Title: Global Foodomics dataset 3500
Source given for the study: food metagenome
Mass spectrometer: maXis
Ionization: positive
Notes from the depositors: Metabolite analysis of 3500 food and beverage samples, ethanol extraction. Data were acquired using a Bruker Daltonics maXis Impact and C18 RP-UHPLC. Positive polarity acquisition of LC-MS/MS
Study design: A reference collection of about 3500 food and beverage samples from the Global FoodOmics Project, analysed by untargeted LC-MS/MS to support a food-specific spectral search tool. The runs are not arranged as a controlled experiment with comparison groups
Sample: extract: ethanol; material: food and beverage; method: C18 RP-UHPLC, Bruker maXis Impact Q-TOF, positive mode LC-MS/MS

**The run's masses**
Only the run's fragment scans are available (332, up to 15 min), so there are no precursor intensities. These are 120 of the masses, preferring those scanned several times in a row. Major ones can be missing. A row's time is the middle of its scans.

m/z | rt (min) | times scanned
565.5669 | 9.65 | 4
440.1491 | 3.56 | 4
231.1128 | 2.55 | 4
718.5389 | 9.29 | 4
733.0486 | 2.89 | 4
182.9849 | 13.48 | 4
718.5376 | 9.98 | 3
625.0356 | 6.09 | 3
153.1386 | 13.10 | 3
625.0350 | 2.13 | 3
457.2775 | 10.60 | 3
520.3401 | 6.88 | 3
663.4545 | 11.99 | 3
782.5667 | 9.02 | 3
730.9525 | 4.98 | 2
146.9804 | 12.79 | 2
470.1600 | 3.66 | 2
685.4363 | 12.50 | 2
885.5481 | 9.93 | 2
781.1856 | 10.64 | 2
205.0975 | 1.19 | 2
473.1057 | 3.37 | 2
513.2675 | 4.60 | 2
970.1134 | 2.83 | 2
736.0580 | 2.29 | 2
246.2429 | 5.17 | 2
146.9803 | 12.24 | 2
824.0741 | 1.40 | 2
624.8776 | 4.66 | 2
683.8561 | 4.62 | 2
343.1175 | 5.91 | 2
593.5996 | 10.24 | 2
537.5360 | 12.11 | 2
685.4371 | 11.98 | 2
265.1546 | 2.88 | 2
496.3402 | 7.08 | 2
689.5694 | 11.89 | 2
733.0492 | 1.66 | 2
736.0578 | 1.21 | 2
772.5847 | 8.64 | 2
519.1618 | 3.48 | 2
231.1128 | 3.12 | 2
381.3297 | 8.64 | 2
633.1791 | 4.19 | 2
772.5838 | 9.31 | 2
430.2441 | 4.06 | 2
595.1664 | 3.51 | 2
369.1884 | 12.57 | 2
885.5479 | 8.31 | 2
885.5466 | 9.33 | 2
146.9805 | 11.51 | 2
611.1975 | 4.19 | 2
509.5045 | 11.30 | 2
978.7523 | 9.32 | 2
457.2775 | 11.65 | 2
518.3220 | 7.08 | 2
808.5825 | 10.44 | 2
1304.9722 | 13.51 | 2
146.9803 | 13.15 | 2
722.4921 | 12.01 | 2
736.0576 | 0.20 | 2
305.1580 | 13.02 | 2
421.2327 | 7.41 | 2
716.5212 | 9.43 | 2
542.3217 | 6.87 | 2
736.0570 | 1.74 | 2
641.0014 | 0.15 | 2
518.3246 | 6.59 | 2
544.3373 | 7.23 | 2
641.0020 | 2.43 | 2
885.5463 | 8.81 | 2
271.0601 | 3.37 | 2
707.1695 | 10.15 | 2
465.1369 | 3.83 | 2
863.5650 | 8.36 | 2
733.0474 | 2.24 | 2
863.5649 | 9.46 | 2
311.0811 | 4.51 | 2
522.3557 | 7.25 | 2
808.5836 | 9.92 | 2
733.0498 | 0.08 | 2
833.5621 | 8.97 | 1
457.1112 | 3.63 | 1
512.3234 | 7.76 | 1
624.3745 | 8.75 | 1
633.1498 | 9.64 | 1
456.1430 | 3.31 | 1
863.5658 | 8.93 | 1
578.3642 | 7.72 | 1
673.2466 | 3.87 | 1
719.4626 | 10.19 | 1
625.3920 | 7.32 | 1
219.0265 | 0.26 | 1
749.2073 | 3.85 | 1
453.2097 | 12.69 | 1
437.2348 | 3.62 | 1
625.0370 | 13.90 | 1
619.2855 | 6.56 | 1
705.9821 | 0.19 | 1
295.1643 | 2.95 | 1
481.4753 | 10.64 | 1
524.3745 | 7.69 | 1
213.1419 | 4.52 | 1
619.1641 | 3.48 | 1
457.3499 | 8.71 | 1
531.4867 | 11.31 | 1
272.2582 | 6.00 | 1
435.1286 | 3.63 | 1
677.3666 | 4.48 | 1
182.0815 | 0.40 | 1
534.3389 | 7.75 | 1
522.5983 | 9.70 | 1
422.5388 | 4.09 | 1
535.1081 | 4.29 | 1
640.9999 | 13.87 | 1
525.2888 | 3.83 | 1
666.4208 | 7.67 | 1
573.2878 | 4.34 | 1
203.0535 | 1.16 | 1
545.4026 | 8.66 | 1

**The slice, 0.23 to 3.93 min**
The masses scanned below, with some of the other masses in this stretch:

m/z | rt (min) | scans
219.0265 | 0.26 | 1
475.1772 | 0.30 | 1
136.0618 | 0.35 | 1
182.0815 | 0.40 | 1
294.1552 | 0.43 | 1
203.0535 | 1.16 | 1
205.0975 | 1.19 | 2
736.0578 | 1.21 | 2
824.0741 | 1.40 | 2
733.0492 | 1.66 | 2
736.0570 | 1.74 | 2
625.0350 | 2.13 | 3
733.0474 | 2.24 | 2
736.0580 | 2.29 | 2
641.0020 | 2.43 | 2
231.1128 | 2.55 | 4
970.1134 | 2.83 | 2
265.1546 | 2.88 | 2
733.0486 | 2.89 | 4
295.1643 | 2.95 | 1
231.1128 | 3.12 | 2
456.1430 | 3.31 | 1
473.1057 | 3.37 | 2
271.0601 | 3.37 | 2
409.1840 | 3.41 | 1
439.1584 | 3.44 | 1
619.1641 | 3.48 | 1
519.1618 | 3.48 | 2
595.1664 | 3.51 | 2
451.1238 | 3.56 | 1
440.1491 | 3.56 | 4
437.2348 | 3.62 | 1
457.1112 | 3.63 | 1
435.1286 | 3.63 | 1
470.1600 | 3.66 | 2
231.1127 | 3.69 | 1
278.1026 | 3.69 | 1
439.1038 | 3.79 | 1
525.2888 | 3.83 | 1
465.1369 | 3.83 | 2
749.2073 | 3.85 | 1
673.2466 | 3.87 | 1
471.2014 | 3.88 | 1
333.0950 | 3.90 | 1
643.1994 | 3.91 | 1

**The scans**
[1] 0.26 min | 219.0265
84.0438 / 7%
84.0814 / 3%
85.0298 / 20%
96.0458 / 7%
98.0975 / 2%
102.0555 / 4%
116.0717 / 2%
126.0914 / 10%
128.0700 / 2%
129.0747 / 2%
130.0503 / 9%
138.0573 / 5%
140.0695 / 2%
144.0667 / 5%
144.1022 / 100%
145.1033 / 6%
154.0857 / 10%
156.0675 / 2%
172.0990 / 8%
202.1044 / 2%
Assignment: By mass alone: 130.0503 C5H8NO3+, 84.0438 C4H6NO+.

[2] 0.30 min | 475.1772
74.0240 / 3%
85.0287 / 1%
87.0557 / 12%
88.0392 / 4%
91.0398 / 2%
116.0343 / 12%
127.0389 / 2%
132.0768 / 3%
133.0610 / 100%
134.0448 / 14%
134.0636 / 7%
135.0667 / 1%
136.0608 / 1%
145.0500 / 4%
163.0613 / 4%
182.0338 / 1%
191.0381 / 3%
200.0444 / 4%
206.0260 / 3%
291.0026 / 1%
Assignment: By mass alone: 116.0343 C4H6NO3+, 87.0557 C3H7N2O+.

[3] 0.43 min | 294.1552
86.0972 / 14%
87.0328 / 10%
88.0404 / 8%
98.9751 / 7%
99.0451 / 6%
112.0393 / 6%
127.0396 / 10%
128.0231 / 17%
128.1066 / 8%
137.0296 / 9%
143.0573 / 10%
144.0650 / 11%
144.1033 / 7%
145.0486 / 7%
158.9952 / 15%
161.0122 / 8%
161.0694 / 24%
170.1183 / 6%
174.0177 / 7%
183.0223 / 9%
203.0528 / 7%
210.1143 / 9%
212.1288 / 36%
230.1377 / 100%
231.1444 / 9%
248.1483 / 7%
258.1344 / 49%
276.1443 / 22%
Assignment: Precursor loses H2O to 276.1443, 2 H2O to 258.1344. The ion is C12H24NO7+. A better scan would help confirm this.

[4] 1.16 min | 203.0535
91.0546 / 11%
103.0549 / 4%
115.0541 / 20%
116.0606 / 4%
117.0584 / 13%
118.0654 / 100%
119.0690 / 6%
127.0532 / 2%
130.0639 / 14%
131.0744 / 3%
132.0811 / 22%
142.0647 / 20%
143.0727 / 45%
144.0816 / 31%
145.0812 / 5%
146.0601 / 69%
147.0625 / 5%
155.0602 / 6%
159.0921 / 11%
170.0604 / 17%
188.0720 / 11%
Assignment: Ion formula probably C6H12NaO6+. Possibly formed in the source. Much of the strong signal is not assigned to this ion.

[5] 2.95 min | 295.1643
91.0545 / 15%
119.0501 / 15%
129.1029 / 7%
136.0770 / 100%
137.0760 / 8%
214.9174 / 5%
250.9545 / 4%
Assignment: Ion formula probably C15H23N2O4+. A better scan would help confirm this.

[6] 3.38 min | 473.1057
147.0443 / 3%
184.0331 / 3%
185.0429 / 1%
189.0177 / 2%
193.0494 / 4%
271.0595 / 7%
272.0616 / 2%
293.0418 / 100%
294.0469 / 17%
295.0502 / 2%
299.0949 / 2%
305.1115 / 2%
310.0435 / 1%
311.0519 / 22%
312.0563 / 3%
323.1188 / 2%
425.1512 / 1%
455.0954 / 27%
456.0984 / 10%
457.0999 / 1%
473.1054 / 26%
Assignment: Precursor loses H2O to 455.0954, C6H10O5 to 311.0519, C6H12O6 to 293.0418. Fragments: 455.0954 C21H20NaO10+, 293.0418 C15H10NaO5+. Ion C21H22NaO11+, likely [M+Na]+ of C21H22O11; structure open.

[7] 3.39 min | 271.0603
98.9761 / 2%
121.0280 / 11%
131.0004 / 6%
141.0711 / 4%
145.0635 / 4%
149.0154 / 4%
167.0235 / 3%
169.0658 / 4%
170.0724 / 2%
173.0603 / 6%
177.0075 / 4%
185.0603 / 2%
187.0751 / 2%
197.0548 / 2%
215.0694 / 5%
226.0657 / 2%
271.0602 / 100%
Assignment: Precursor loses C3H2O3 to 185.0603. Assigned product ions: 187.0751 C12H11O2+, 185.0603 C12H9O2+, 173.0603 C11H9O2+, 169.0658 C12H9O+, 121.0280 C7H5O2+. The ion is C15H11O5+.

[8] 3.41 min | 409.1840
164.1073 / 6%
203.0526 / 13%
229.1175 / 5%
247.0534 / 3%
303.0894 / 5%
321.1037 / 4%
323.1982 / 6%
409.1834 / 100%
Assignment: Ion formula probably C19H30NaO8+. A better scan would help confirm this.

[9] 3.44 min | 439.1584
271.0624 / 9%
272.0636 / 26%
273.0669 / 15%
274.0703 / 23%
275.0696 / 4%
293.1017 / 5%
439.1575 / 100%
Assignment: Precursor loses C6H10O4 to 293.1017. The ion is C19H28NaO10+. Another ion of the same compound would help confirm this.

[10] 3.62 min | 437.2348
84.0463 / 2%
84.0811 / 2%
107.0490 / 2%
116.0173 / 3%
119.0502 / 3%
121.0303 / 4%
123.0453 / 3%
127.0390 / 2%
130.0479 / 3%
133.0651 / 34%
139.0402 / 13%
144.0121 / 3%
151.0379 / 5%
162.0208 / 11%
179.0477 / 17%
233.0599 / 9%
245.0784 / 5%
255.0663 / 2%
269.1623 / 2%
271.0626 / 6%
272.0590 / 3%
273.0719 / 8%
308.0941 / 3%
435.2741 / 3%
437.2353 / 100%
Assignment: By mass alone: 127.0390 C6H7O3+, 107.0490 C7H7O+, 84.0811 C5H10N+.

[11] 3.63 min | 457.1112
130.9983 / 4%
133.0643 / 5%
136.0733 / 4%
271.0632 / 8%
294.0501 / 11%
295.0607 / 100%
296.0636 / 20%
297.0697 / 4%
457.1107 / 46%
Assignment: Ion C21H22NaO10+, likely [M+Na]+ of C21H22O10; structure open. Another ion of the same compound would help confirm this.

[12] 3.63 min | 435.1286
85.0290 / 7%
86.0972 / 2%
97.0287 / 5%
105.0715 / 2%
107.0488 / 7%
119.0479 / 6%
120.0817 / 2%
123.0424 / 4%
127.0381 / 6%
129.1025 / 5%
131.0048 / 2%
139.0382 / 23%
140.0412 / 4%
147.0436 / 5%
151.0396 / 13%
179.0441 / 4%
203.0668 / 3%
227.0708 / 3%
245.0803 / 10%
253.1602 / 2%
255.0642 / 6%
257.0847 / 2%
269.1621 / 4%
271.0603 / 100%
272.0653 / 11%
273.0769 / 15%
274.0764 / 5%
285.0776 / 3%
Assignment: Elutes with scan 11, and together they fit one molecule, C21H22O10, as [M+Na]+ there and [M+H]+ here. That would make the ion C21H23O10+.

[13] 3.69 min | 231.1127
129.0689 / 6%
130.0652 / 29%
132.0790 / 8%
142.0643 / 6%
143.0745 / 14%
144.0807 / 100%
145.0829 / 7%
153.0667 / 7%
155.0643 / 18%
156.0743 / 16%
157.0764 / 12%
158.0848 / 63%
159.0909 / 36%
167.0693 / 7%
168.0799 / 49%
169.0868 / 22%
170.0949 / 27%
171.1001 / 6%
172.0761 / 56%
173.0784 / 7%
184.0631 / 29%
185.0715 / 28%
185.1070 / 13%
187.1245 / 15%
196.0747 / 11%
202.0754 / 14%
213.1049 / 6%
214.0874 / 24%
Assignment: Precursor loses NH3 to 214.0874, H2O + NH3 to 196.0747, CH2O2 to 185.1070, C2H6O to 185.0715. Ion C13H15N2O2+, likely [M+H]+ of C13H14N2O2; structure open.

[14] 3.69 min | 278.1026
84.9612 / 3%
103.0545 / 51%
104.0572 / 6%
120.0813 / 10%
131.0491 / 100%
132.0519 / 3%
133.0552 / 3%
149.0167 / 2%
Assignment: Fragments: 131.0491 C9H7O+, 103.0545 C8H7+. [M+H]+ of C14H15NO5; best candidate, uncertain: 2-[[(E)-3-phenylprop-2-enoyl]amino]pentanedioic acid, O=C(O)CCC(NC(=O)C=Cc1ccccc1)C(=O)O.
Chance of each structure for C14H15NO5 [M+H]+:
- 2-[[(E)-3-phenylprop-2-enoyl]amino]pentanedioic acid, O=C(O)CCC(NC(=O)C=Cc1ccccc1)C(=O)O: 0.60
- something else: 0.40

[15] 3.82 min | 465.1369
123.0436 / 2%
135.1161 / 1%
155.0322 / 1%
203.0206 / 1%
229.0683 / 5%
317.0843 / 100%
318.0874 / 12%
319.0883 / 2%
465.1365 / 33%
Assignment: Peaks explained: 317.0843 C11H18NaO9+, 229.0683 C8H14NaO6+. Ion C20H26NaO11+, likely [M+Na]+ of C20H26O11; structure open. Likely class: Cinnamic acids and derivatives.
Chance of each structure for C20H26O11 [M+Na]+:
- O=C(C=Cc1ccccc1)OC1OC(COC2OCC(O)C(O)C2O)C(O)C(O)C1O: 0.07
- O=C(C=Cc1ccccc1)OC1OC(COC2OCC(O)(CO)C2O)C(O)C(O)C1O (in silico): 0.04
- something else: 0.89

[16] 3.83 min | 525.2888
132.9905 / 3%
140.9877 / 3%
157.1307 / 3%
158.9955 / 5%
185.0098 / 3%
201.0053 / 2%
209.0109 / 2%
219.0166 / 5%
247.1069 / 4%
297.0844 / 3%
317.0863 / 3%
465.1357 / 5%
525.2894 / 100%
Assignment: Ion formula probably C22H46NaO12+. Another ion of the same compound would help confirm this.

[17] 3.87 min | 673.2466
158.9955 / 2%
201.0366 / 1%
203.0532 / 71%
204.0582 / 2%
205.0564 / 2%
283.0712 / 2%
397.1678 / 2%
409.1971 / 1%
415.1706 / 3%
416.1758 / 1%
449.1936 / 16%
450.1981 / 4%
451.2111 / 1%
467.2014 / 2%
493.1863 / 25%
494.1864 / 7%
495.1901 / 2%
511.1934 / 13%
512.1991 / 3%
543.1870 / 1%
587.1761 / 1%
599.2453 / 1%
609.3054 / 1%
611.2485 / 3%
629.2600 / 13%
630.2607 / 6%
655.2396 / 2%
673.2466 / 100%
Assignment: Precursor loses C6H10O5 to 511.1934. [M+Na]+ of C32H42O14; a weak lead is CC1(C)OC2CC(=O)OCC23C1CC(=O)C1(C)C3CCC(C)(C(OC2OC(CO)C(O)C(O)C2O)c2ccoc2)C12OC2C(=O)O or something close to it. Likely class: Prenol lipids.

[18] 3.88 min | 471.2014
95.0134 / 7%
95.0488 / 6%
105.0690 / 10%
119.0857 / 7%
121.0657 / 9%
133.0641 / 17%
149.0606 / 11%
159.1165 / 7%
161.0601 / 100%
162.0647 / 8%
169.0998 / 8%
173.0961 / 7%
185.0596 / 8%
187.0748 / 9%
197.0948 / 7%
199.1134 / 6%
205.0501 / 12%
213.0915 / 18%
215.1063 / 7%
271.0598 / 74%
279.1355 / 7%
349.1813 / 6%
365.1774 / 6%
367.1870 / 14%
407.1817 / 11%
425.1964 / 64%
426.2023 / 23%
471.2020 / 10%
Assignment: Precursor loses CH2O2 to 425.1964. Assigned product ions: 425.1964 C25H29O6+, 271.0598 C15H11O5+, 213.0915 C14H13O2+, 161.0601 C10H9O2+. [M+H]+ of C26H30O8, probably Limonin, CC1(C)OC2CC(=O)OCC23C1CC(=O)C1(C)C3CCC2(C)C(c3ccoc3)OC(=O)C3OC321.
Chance of each structure for C26H30O8 [M+H]+:
- Limonin, CC1(C)OC2CC(=O)OCC23C1CC(=O)C1(C)C3CCC2(C)C(c3ccoc3)OC(=O)C3OC321: 0.82
- something else: 0.18

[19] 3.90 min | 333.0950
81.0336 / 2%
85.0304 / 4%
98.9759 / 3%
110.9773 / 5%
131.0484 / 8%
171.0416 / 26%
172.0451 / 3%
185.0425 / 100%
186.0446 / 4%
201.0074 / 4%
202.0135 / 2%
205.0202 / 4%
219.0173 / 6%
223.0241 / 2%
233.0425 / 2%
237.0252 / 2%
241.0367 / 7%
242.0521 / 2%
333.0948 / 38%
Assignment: Precursor loses C6H10O5 to 171.0416. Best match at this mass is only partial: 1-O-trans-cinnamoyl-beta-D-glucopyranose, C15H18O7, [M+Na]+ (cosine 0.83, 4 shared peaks).

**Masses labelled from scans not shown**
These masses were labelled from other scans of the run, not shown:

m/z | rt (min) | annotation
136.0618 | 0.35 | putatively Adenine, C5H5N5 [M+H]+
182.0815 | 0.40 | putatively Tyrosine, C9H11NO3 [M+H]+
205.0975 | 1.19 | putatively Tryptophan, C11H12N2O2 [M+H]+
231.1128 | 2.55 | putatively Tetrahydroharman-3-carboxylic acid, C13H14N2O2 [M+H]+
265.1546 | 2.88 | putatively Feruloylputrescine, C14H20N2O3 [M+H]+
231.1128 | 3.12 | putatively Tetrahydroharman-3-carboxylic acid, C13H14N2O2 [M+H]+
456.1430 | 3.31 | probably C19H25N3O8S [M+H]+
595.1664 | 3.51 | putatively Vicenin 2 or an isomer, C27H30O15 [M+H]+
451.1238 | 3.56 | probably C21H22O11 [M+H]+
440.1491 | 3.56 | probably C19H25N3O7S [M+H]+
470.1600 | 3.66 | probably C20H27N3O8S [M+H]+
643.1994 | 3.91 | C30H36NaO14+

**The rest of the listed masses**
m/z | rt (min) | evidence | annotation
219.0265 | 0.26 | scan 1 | no label
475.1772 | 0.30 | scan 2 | no label
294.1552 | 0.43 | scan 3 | probably C12H24NO7+
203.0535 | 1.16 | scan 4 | tentatively C6H12NaO6+ (the spectrum may be mixed)
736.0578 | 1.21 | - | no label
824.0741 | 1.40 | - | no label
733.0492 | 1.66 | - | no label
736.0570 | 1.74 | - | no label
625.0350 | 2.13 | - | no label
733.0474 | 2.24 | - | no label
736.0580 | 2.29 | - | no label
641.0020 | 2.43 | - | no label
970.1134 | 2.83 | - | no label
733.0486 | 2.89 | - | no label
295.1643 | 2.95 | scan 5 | tentatively C15H23N2O4+
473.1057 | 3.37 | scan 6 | probably C21H22O11 [M+Na]+
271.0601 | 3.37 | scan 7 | probably C15H11O5+
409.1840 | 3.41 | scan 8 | tentatively C19H30NaO8+
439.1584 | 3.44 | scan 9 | probably C19H28NaO10+
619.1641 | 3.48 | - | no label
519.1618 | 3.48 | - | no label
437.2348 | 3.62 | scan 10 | no label
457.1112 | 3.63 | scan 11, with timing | probably [M+Na]+ of the molecule that gives 435.1286 (C21H22O10)
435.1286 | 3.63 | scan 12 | probably C21H22O10 [M+H]+
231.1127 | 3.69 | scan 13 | probably C13H14N2O2 [M+H]+
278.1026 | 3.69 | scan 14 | tentatively 2-[[(E)-3-phenylprop-2-enoyl]amino]pentanedioic acid, C14H15NO5 [M+H]+
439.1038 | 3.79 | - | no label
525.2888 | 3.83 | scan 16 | tentatively C22H46NaO12+
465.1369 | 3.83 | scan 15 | probably C20H26O11 [M+Na]+
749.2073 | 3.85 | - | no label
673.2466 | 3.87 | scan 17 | tentatively CC1(C)OC2CC(=O)OCC23C1CC(=O)C1(C)C3CCC(C)(C(OC2OC(CO)C(O)C(O)C2O)c2ccoc2)C12OC2C(=O)O or an isomer, C32H42O14 [M+Na]+
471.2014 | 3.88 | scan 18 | likely Limonin, C26H30O8 [M+H]+
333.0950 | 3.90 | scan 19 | no label

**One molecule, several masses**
- At 3.63 min, 2 masses probably come from one molecule, C21H22O10: 435.1286 [M+H]+ and 457.1112 [M+Na]+.